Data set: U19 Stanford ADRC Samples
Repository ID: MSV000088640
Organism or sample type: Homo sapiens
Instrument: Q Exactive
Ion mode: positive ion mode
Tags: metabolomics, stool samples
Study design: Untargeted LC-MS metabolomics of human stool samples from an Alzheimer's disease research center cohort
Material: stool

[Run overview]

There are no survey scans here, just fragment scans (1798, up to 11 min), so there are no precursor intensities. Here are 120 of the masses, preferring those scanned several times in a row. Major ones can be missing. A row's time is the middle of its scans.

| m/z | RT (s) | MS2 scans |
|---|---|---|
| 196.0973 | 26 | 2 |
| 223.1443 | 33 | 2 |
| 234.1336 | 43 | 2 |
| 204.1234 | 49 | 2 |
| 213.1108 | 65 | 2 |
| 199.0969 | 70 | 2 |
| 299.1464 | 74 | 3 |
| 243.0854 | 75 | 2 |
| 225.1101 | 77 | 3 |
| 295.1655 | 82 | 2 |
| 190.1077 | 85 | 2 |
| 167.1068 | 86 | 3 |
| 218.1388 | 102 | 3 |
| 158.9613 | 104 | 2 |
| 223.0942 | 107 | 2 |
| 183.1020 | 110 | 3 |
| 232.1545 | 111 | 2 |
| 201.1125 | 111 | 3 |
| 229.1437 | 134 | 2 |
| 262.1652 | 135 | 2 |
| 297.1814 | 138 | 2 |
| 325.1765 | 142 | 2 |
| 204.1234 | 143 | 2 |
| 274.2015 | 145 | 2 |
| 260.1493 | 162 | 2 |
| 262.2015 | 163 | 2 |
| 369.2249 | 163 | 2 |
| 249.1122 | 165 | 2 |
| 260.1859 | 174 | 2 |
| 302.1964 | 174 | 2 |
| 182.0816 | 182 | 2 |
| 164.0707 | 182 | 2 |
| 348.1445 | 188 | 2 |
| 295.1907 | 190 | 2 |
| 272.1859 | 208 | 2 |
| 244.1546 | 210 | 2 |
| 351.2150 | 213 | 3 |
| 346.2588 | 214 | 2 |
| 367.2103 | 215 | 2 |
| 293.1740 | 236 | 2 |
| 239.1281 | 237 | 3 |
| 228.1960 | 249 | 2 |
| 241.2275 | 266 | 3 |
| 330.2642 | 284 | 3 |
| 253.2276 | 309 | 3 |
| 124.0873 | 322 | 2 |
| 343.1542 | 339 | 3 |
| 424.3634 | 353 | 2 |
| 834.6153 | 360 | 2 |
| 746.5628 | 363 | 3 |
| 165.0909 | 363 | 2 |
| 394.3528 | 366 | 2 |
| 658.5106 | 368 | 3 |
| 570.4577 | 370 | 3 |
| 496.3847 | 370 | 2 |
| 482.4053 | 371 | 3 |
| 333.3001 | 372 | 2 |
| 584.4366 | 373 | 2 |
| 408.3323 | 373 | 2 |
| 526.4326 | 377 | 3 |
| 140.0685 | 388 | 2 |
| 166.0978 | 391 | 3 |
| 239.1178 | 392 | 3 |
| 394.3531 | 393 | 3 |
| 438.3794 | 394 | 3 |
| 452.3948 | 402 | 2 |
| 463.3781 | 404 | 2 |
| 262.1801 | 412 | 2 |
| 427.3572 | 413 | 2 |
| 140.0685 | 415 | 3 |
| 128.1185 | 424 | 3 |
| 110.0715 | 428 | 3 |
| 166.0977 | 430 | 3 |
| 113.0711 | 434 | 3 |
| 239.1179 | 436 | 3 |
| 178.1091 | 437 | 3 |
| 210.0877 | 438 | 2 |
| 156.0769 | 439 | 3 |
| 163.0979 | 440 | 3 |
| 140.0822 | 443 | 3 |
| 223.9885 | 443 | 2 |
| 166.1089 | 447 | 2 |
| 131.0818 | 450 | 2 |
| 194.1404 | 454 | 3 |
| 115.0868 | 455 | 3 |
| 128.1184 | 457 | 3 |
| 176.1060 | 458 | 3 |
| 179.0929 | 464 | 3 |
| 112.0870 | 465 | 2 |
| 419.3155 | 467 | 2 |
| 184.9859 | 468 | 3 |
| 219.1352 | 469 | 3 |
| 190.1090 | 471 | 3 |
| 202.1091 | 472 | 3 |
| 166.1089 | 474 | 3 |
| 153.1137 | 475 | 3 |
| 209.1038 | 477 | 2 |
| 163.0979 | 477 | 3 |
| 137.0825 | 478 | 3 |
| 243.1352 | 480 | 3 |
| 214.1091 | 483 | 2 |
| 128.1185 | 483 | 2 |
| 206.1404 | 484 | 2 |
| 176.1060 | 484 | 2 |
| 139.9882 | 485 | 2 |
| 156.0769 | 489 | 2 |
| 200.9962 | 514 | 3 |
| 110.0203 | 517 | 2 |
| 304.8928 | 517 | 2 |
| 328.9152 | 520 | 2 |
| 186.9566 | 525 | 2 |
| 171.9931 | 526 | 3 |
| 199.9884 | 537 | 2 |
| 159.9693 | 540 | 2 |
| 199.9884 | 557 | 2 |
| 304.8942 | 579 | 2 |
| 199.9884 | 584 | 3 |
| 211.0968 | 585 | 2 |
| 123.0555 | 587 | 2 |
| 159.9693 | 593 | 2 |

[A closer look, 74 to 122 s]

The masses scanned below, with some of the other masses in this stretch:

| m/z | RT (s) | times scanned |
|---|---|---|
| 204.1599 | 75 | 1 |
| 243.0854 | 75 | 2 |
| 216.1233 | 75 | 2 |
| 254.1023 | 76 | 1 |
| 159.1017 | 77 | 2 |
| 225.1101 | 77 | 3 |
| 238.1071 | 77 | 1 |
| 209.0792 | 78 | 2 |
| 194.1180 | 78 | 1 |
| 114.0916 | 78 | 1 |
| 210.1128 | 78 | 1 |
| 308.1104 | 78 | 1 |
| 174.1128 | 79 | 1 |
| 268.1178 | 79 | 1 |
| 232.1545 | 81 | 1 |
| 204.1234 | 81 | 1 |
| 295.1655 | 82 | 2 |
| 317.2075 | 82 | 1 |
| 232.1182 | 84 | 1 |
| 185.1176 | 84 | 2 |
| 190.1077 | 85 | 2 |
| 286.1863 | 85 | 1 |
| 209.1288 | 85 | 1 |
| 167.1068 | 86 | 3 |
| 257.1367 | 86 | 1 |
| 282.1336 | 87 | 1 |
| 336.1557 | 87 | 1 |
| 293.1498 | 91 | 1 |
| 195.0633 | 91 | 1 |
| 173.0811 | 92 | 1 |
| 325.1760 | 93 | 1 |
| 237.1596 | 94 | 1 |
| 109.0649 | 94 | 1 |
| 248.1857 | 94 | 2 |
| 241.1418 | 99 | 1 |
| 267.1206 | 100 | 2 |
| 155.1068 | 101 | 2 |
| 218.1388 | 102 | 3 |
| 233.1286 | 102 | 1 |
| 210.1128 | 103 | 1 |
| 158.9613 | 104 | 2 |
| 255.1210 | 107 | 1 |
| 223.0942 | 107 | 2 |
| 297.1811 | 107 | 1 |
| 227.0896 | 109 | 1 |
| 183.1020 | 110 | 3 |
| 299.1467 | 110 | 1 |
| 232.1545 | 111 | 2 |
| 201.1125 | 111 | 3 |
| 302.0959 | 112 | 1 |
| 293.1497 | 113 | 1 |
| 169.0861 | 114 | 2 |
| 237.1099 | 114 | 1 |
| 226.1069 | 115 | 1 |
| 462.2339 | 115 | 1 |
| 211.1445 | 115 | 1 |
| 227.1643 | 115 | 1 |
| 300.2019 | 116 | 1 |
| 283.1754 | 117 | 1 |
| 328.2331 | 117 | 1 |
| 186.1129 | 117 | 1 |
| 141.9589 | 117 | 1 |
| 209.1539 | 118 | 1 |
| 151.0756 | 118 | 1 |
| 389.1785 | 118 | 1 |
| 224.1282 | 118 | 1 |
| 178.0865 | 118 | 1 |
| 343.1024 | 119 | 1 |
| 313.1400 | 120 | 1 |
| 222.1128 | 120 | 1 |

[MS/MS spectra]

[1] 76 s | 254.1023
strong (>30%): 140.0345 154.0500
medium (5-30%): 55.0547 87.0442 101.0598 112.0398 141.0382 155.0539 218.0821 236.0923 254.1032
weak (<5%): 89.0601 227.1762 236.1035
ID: Composition C12H16NO5+; not identified further.
Annotated peaks: m/z 55.0547 C4H7+; m/z 87.0442 C4H7O2+; m/z 101.0598 C5H9O2+; m/z 112.0398 C5H6NO2+; m/z 140.0345 C6H6NO3+; m/z 154.0500 C7H8NO3+; m/z 218.0821 C12H12NO3+ (loss of 2 H2O); m/z 236.0923 C12H14NO4+ (loss of H2O); m/z 254.1032 C12H16NO5+ (precursor)

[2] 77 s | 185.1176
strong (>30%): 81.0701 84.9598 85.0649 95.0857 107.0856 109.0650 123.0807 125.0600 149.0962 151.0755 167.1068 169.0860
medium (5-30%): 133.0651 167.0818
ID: C10H17O3+; most likely C10H16O3 as [M+H]+. No structure assigned.
Annotated peaks: m/z 81.0701 C6H9+; m/z 85.0649 C5H9O+; m/z 95.0857 C7H11+ (loss of C3H6O3); m/z 107.0856 C8H11+ (loss of C2H6O3); m/z 109.0650 C7H9O+ (loss of C3H8O2); m/z 123.0807 C8H11O+ (loss of C2H6O2); m/z 125.0600 C7H9O2+ (loss of C3H8O); m/z 133.0651 C9H9O+; m/z 149.0962 C10H13O+ (loss of 2 H2O); m/z 151.0755 C9H11O2+; m/z 167.1068 C10H15O2+ (loss of H2O); m/z 169.0860 C9H13O3+ (loss of CH4)

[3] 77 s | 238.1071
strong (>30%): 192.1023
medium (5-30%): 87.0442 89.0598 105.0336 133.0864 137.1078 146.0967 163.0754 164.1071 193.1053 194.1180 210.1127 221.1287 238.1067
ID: C12H16NO4+; most likely C12H15NO4 as [M+H]+. No structure assigned.
Annotated peaks: m/z 87.0442 C4H7O2+; m/z 89.0598 C4H9O2+; m/z 105.0336 C7H5O+; m/z 133.0864 C6H13O3+; m/z 146.0967 C10H12N+ (loss of C2H4O4); m/z 163.0754 C10H11O2+ (loss of C2H5NO2); m/z 164.1071 C10H14NO+ (loss of C2H2O3); m/z 192.1023 C11H14NO2+ (loss of CH2O2); m/z 194.1180 C11H16NO2+ (loss of CO2); m/z 210.1127 C11H16NO3+ (loss of CO); m/z 238.1067 C12H16NO4+ (precursor)

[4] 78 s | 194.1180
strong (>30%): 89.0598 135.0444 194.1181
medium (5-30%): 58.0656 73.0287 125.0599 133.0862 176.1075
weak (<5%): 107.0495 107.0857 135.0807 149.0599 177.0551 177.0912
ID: Composition C11H16NO2+; not identified further.
Annotated peaks: m/z 58.0656 C3H8N+; m/z 73.0287 C3H5O2+; m/z 107.0495 C7H7O+ (loss of C4H9NO); m/z 107.0857 C8H11+ (loss of C3H5NO2); m/z 125.0599 C7H9O2+ (loss of C4H7N); m/z 135.0444 C8H7O2+ (loss of C3H9N); m/z 135.0807 C9H11O+ (loss of C2H5NO); m/z 149.0599 C9H9O2+ (loss of C2H7N); m/z 176.1075 C11H14NO+ (loss of H2O); m/z 177.0912 C11H13O2+ (loss of NH3); m/z 194.1181 C11H16NO2+ (precursor)

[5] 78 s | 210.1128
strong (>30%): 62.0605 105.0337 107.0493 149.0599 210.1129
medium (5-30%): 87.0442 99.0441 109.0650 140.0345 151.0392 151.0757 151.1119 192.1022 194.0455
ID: C11H16NO3+; most likely C11H15NO3 as [M+H]+. No structure assigned.
Possible structures for C11H15NO3 [M+H]+ (probability): NCCOC(=O)CCc1ccccc1O, p=25%; N-(2-hydroxyethyl)-3-(4-hydroxyphenyl)propanamide, O=C(CCc1ccc(O)cc1)NCCO, p=4%; NCCOC(=O)CCc1ccc(O)cc1 (in silico), p=3%; not listed, p=68%
Annotated peaks: m/z 62.0605 C2H8NO+; m/z 87.0442 C4H7O2+; m/z 99.0441 C5H7O2+; m/z 105.0337 C7H5O+; m/z 107.0493 C7H7O+; m/z 109.0650 C7H9O+; m/z 140.0345 C6H6NO3+ (loss of C5H10); m/z 149.0599 C9H9O2+ (loss of C2H7NO); m/z 151.0392 C8H7O3+ (loss of C3H9N); m/z 151.0757 C9H11O2+ (loss of C2H5NO); m/z 151.1119 C10H15O+ (loss of CHNO2); m/z 192.1022 C11H14NO2+ (loss of H2O); m/z 210.1129 C11H16NO3+ (precursor)

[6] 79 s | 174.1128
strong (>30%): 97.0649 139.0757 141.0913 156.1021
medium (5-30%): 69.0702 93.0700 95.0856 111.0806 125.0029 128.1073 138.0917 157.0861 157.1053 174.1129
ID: Composition C8H16NO3+; not identified further.
Annotated peaks: m/z 69.0702 C5H9+; m/z 93.0700 C7H9+; m/z 95.0856 C7H11+ (loss of CH5NO3); m/z 97.0649 C6H9O+ (loss of C2H7NO2); m/z 111.0806 C7H11O+ (loss of CH5NO2); m/z 128.1073 C7H14NO+ (loss of CH2O2); m/z 138.0917 C8H12NO+ (loss of 2 H2O); m/z 139.0757 C8H11O2+ (loss of H2O + NH3); m/z 156.1021 C8H14NO2+ (loss of H2O); m/z 157.0861 C8H13O3+ (loss of NH3); m/z 174.1129 C8H16NO3+ (precursor)

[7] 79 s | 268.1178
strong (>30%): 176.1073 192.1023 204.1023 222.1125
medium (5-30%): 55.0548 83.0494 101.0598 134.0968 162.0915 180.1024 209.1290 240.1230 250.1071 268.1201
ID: Composition C13H18NO5+; not identified further.
Annotated peaks: m/z 55.0548 C4H7+; m/z 83.0494 C5H7O+; m/z 101.0598 C5H9O2+; m/z 134.0968 C9H12N+; m/z 162.0915 C10H12NO+; m/z 176.1073 C11H14NO+ (loss of C2H4O4); m/z 180.1024 C10H14NO2+ (loss of C3H4O3); m/z 192.1023 C11H14NO2+ (loss of C2H4O3); m/z 204.1023 C12H14NO2+ (loss of CH2O2 + H2O); m/z 222.1125 C12H16NO3+ (loss of CH2O2); m/z 240.1230 C12H18NO4+ (loss of CO); m/z 250.1071 C13H16NO4+ (loss of H2O); m/z 268.1201 C13H18NO5+ (precursor)

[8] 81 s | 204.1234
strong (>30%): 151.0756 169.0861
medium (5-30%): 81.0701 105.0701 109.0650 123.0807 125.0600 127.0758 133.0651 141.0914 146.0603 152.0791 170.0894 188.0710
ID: Composition C9H18NO4+; not identified further.
Annotated peaks: m/z 81.0701 C6H9+; m/z 105.0701 C8H9+; m/z 109.0650 C7H9O+; m/z 123.0807 C8H11O+; m/z 125.0600 C7H9O2+; m/z 127.0758 C7H11O2+ (loss of C2H7NO2); m/z 133.0651 C9H9O+; m/z 141.0914 C8H13O2+ (loss of CH5NO2); m/z 151.0756 C9H11O2+ (loss of 2 H2O + NH3); m/z 169.0861 C9H13O3+ (loss of H2O + NH3)

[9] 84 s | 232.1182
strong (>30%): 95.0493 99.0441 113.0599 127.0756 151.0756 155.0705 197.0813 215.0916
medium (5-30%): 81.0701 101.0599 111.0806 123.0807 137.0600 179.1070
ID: C10H18NO5+; most likely C10H14O5 as [M+NH4]+. No structure assigned.
Annotated peaks: m/z 81.0701 C6H9+; m/z 95.0493 C6H7O+; m/z 99.0441 C5H7O2+; m/z 101.0599 C5H9O2+; m/z 111.0806 C7H11O+; m/z 113.0599 C6H9O2+; m/z 123.0807 C8H11O+; m/z 127.0756 C7H11O2+; m/z 137.0600 C8H9O2+; m/z 151.0756 C9H11O2+; m/z 155.0705 C8H11O3+ (loss of C2H7NO2); m/z 197.0813 C10H13O4+ (loss of H2O + NH3); m/z 215.0916 C10H15O5+ (loss of NH3)

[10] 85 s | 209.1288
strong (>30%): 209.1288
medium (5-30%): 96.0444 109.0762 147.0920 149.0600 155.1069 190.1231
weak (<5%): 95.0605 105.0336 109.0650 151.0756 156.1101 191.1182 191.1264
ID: Composition C11H17N2O2+; not identified further.
Annotated peaks: m/z 95.0605 C5H7N2+; m/z 96.0444 C5H6NO+; m/z 105.0336 C7H5O+; m/z 109.0650 C7H9O+; m/z 109.0762 C6H9N2+; m/z 147.0920 C9H11N2+ (loss of C2H6O2); m/z 149.0600 C9H9O2+ (loss of C2H8N2); m/z 151.0756 C9H11O2+ (loss of C2H6N2); m/z 155.1069 C9H15O2+ (loss of C2H2N2); m/z 191.1182 C11H15N2O+ (loss of H2O); m/z 209.1288 C11H17N2O2+ (precursor)

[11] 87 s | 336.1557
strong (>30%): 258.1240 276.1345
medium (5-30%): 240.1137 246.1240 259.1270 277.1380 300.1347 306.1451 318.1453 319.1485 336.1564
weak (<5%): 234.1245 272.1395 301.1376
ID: C16H22N3O5+; most likely C16H21N3O5 as [M+H]+. No structure assigned.
Annotated peaks: m/z 234.1245 C12H16N3O2+; m/z 240.1137 C14H14N3O+; m/z 246.1240 C13H16N3O2+ (loss of C3H6O3); m/z 258.1240 C14H16N3O2+ (loss of C2H6O3); m/z 272.1395 C15H18N3O2+ (loss of CH2O2 + H2O); m/z 276.1345 C14H18N3O3+ (loss of C2H4O2); m/z 300.1347 C16H18N3O3+ (loss of 2 H2O); m/z 306.1451 C15H20N3O4+ (loss of CH2O); m/z 318.1453 C16H20N3O4+ (loss of H2O); m/z 336.1564 C16H22N3O5+ (precursor)

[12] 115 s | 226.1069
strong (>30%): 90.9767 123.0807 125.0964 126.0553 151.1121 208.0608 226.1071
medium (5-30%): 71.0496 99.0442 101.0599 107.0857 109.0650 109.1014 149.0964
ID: Tentative composition C11H16NO4+.
Annotated peaks: m/z 71.0496 C4H7O+; m/z 99.0442 C5H7O2+; m/z 101.0599 C5H9O2+; m/z 107.0857 C8H11+; m/z 109.0650 C7H9O+; m/z 109.1014 C8H13+; m/z 123.0807 C8H11O+; m/z 125.0964 C8H13O+; m/z 126.0553 C6H8NO2+; m/z 149.0964 C10H13O+ (loss of CH3NO3); m/z 151.1121 C10H15O+ (loss of CHNO3); m/z 226.1071 C11H16NO4+ (precursor)

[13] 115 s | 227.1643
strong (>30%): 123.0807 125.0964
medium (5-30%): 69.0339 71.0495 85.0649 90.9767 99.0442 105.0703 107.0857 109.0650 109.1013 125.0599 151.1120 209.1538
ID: Composition C13H23O3+; not identified further.
Annotated peaks: m/z 69.0339 C4H5O+; m/z 71.0495 C4H7O+; m/z 85.0649 C5H9O+; m/z 99.0442 C5H7O2+; m/z 105.0703 C8H9+; m/z 107.0857 C8H11+; m/z 109.0650 C7H9O+; m/z 109.1013 C8H13+; m/z 123.0807 C8H11O+; m/z 125.0599 C7H9O2+; m/z 125.0964 C8H13O+; m/z 151.1120 C10H15O+ (loss of C3H8O2); m/z 209.1538 C13H21O2+ (loss of H2O)

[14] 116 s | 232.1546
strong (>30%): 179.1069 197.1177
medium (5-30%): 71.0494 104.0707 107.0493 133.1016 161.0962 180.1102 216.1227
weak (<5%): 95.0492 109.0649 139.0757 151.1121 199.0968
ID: Composition C11H22NO4+; not identified further.
Annotated peaks: m/z 71.0494 C4H7O+; m/z 107.0493 C7H7O+; m/z 133.1016 C10H13+; m/z 139.0757 C8H11O2+; m/z 161.0962 C11H13O+; m/z 179.1069 C11H15O2+ (loss of 2 H2O + NH3); m/z 197.1177 C11H17O3+ (loss of H2O + NH3); m/z 216.1227 C10H18NO4+ (loss of CH4)

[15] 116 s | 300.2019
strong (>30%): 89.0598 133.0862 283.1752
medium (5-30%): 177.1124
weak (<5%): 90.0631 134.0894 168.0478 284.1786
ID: Best structure, with high confidence: Hexaethylene glycol, OCCOCCOCCOCCOCCOCCO (C12H26O7, [M+NH4]+).
Possible structures for C12H26O7 [M+NH4]+ (probability): Hexaethylene glycol, OCCOCCOCCOCCOCCOCCO, p=94%; not listed, p=6%
Annotated peaks: m/z 89.0598 C4H9O2+ (*CCOCCO); m/z 133.0862 C6H13O3+ (*CCOCCOCCO); m/z 283.1752 C12H27O7+ (loss of NH3)

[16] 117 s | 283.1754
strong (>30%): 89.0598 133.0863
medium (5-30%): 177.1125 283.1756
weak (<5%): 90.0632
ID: Comes out with scan 15, and together they fit one molecule, C12H26O7, as [M+NH4]+ there and [M+H]+ here. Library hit: Hexaethylene glycol; C12H26O7; [M+H]+; OCCOCCOCCOCCOCCOCCO.
Annotated peaks: m/z 89.0598 C4H9O2+ (*CCOCCO); m/z 133.0863 C6H13O3+ (*CCOCCOCCO); m/z 177.1125 C8H17O4+ (*CCOCCOCCOCCO); m/z 283.1756 C12H27O7+ (precursor)

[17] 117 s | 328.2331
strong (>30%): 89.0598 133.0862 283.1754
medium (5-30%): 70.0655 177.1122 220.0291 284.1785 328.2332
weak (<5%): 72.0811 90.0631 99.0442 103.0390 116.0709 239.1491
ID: Tentatively CCOCCOCCOCCOCCOCCOCCO (C14H30O7, [M+NH4]+).
Possible structures for C14H30O7 [M+NH4]+ (probability): CCOCCOCCOCCOCCOCCOCCO, p=61%; not listed, p=39%
Annotated peaks: m/z 89.0598 C4H9O2+; m/z 103.0390 C4H7O3+; m/z 133.0862 C6H13O3+; m/z 177.1122 C8H17O4+; m/z 239.1491 C10H23O6+ (loss of C4H11NO); m/z 283.1754 C12H27O7+ (loss of C2H7N); m/z 328.2332 C14H34NO7+ (precursor)

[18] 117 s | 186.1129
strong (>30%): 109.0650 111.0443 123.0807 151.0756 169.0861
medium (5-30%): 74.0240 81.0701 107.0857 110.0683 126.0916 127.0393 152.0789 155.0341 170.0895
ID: Composition C9H16NO3+; not identified further.
Annotated peaks: m/z 81.0701 C6H9+; m/z 107.0857 C8H11+ (loss of CH5NO3); m/z 109.0650 C7H9O+ (loss of C2H7NO2); m/z 111.0443 C6H7O2+ (loss of C3H9NO); m/z 123.0807 C8H11O+ (loss of CH5NO2); m/z 127.0393 C6H7O3+ (loss of C3H9N); m/z 151.0756 C9H11O2+ (loss of H2O + NH3); m/z 169.0861 C9H13O3+ (loss of NH3)

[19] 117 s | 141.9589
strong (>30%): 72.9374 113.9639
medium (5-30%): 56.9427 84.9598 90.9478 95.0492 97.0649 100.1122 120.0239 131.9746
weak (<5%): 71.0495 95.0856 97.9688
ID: Likely inorganic or metal-containing ion.

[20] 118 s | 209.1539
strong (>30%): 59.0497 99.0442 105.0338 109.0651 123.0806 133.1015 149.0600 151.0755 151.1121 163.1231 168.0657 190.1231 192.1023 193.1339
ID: Composition C13H21O2+; not identified further.
Possible structures for C13H20O2 [M+H]+ (probability): CC(=O)C=CC12OC1(C)CCCC2(C)C, p=46%; CC1CC=C2C(C)(C)CC(=O)CC2(C)O1, p=9%; CC(C)C1CCC(C)C2(O)CC(=O)C=C12, p=4%; not listed, p=41%
Annotated peaks: m/z 59.0497 C3H7O+; m/z 99.0442 C5H7O2+; m/z 105.0338 C7H5O+; m/z 109.0651 C7H9O+; m/z 123.0806 C8H11O+ (loss of C5H10O); m/z 133.1015 C10H13+ (loss of C3H8O2); m/z 151.0755 C9H11O2+ (loss of C4H10); m/z 151.1121 C10H15O+ (loss of C3H6O)

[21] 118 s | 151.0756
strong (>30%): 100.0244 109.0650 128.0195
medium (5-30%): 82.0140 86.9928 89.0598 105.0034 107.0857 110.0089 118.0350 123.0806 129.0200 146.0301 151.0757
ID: Composition C9H11O2+; not identified further. Some main peaks are unassigned, so the spectrum may be mixed.

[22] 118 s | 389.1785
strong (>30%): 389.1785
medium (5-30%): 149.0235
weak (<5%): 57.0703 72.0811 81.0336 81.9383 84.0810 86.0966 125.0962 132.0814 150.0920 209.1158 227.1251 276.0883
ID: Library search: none. No formula scored well. Losses from the precursor: C6H10O5 to 227.1251, C6H12O6 to 209.1158. By mass alone: 150.0920 C9H12NO+, 132.0814 C9H10N+, 125.0962 C8H13O+, 86.0966 C5H12N+, 84.0810 C5H10N+, 81.0336 C5H5O+, 72.0811 C4H10N+, 57.0703 C4H9+. Possible markers: 86.0966 (leucine or isoleucine immonium), 84.0810 (lysine or pipecolate immonium).

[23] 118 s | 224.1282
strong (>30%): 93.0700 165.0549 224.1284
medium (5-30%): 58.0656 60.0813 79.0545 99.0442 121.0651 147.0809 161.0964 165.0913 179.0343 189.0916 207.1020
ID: Composition C12H18NO3+; not identified further.
Annotated peaks: m/z 79.0545 C6H7+; m/z 93.0700 C7H9+; m/z 99.0442 C5H7O2+; m/z 121.0651 C8H9O+; m/z 147.0809 C10H11O+ (loss of C2H7NO2); m/z 161.0964 C11H13O+ (loss of CH5NO2); m/z 165.0549 C9H9O3+ (loss of C3H9N); m/z 165.0913 C10H13O2+ (loss of C2H5NO); m/z 189.0916 C12H13O2+ (loss of H2O + NH3); m/z 207.1020 C12H15O3+ (loss of NH3); m/z 224.1284 C12H18NO3+ (precursor)

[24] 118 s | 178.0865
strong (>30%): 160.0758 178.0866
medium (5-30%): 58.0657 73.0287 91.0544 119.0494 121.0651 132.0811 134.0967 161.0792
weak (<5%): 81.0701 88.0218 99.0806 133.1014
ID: Composition C10H12NO2+; not identified further.
Annotated peaks: m/z 58.0657 C3H8N+; m/z 73.0287 C3H5O2+; m/z 81.0701 C6H9+ (loss of C4H3NO2); m/z 91.0544 C7H7+ (loss of C3H5NO2); m/z 119.0494 C8H7O+ (loss of C2H5NO); m/z 121.0651 C8H9O+ (loss of C2H3NO); m/z 132.0811 C9H10N+ (loss of CH2O2); m/z 134.0967 C9H12N+ (loss of CO2); m/z 160.0758 C10H10NO+ (loss of H2O); m/z 178.0866 C10H12NO2+ (precursor)

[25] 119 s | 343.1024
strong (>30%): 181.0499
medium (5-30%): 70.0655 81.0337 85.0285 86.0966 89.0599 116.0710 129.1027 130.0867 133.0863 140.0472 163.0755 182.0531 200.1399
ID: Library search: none. No formula scored well. Losses from the precursor: C6H10O5 to 181.0499. By mass alone: 133.0863 C6H13O3+, 130.0867 C6H12NO2+, 129.1027 C6H13N2O+, 116.0710 C5H10NO2+, 89.0599 C4H9O2+, 86.0966 C5H12N+, 85.0285 C4H5O2+, 81.0337 C5H5O+, 70.0655 C4H8N+.

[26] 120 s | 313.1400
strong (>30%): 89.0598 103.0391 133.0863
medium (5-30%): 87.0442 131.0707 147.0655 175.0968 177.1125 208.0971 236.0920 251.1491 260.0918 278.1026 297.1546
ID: C14H21N2O6+; most likely C14H17NO6 as [M+NH4]+. No structure assigned.
Annotated peaks: m/z 87.0442 C4H7O2+; m/z 89.0598 C4H9O2+; m/z 103.0391 C4H7O3+; m/z 131.0707 C6H11O3+; m/z 133.0863 C6H13O3+; m/z 147.0655 C6H11O4+; m/z 175.0968 C8H15O4+; m/z 177.1125 C8H17O4+; m/z 208.0971 C11H14NO3+; m/z 236.0920 C12H14NO4+ (loss of C2H7NO2); m/z 260.0918 C14H14NO4+ (loss of 2 H2O + NH3); m/z 278.1026 C14H16NO5+ (loss of H2O + NH3)

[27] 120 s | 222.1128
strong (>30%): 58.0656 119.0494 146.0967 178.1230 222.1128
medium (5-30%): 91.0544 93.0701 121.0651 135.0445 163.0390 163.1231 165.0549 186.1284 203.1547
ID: Tentative composition C12H16NO3+.
Annotated peaks: m/z 58.0656 C3H8N+; m/z 91.0544 C7H7+; m/z 93.0701 C7H9+; m/z 119.0494 C8H7O+; m/z 121.0651 C8H9O+; m/z 135.0445 C8H7O2+ (loss of C4H9NO); m/z 146.0967 C10H12N+ (loss of C2H4O3); m/z 163.0390 C9H7O3+ (loss of C3H9N); m/z 165.0549 C9H9O3+ (loss of C3H7N); m/z 178.1230 C11H16NO+ (loss of CO2); m/z 222.1128 C12H16NO3+ (precursor)

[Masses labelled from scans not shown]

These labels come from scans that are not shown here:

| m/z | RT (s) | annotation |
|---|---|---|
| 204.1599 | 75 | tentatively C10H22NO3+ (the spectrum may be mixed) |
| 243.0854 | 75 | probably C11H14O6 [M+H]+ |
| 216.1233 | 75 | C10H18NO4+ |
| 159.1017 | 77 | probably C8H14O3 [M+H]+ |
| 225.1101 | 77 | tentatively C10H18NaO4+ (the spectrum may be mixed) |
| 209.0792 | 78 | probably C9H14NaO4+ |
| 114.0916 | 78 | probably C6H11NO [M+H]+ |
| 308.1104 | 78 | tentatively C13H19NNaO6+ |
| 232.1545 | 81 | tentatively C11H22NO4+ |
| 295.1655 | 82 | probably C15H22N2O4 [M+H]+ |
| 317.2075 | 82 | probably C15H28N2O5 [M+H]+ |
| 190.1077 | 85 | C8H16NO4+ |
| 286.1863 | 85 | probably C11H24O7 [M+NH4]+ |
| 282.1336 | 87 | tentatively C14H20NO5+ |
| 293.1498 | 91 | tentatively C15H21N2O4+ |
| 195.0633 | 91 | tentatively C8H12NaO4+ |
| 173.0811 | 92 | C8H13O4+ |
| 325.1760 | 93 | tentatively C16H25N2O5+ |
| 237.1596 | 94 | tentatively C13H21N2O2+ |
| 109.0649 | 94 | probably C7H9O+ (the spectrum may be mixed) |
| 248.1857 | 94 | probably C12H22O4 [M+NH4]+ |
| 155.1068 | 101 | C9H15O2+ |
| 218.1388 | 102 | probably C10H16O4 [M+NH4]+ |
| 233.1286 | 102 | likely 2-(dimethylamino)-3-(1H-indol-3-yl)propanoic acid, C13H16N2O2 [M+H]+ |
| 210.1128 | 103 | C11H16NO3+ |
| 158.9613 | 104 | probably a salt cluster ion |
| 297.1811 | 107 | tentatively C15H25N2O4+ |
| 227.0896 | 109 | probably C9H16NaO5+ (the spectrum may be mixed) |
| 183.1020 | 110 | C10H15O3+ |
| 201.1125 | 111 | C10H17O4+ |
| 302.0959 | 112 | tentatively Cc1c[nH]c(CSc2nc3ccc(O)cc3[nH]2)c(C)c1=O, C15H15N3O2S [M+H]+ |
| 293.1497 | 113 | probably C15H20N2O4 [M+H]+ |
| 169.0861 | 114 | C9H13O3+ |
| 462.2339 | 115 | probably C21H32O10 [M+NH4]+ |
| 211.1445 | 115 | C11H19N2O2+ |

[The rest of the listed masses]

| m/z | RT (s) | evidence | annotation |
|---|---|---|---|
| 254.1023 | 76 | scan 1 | C12H16NO5+ |
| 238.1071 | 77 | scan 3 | probably C12H15NO4 [M+H]+ |
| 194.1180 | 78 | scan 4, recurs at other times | C11H16NO2+ (perhaps background, or a peak's tail) |
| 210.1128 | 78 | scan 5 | probably C11H15NO3 [M+H]+ |
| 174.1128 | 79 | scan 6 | C8H16NO3+ |
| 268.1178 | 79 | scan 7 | C13H18NO5+ |
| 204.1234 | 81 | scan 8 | C9H18NO4+ |
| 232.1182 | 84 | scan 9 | probably C10H14O5 [M+NH4]+ |
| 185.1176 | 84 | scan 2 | probably C10H16O3 [M+H]+ |
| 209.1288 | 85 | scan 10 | C11H17N2O2+ |
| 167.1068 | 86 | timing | probably [M+H-H2O]+ of the molecule that gives 185.1176 (C10H16O3) |
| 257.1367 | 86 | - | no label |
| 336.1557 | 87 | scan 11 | probably C16H21N3O5 [M+H]+ |
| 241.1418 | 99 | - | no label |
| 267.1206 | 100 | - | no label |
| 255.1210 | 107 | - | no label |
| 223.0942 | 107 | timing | probably [M+Na]+ of the molecule that gives 218.1388 (C10H16O4) |
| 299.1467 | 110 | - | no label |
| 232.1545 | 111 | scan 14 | C11H22NO4+ |
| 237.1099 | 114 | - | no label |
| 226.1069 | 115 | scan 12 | tentatively C11H16NO4+ |
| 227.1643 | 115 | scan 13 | C13H23O3+ |
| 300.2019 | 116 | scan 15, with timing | probably [M+NH4]+ of the molecule that gives 283.1754 (putatively Hexaethylene glycol), usually a lab contaminant |
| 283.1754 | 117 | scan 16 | putatively Hexaethylene glycol, C12H26O7 [M+H]+, usually a lab contaminant |
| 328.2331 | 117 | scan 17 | tentatively CCOCCOCCOCCOCCOCCOCCO, C14H30O7 [M+NH4]+, usually a lab contaminant |
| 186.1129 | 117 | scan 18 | C9H16NO3+ |
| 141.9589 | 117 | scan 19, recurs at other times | probably an inorganic or metal-containing ion (perhaps background, or a peak's tail) |
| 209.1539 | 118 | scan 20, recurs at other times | C13H21O2+ (perhaps background, or a peak's tail) |
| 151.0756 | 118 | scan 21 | probably C9H11O2+ (the spectrum may be mixed) |
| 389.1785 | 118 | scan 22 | no label |
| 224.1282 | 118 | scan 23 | C12H18NO3+ |
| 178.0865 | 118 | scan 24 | C10H12NO2+ |
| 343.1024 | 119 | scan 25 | no label |
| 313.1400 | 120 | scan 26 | probably C14H17NO6 [M+NH4]+ |
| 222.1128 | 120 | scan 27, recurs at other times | tentatively C12H16NO3+ (perhaps background, or a peak's tail) |

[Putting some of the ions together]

- At 84 s, 2 masses probably come from one molecule, C10H16O3: 185.1176 [M+H]+ and 167.1068 [M+H-H2O]+.
- At 102 s, 2 masses probably come from one molecule, C10H16O4: 218.1388 [M+NH4]+ and 223.0942 [M+Na]+.
- At 117 s, 2 masses probably come from one molecule, putatively Hexaethylene glycol (C12H26O7), usually a lab contaminant: 283.1754 [M+H]+ and 300.2019 [M+NH4]+.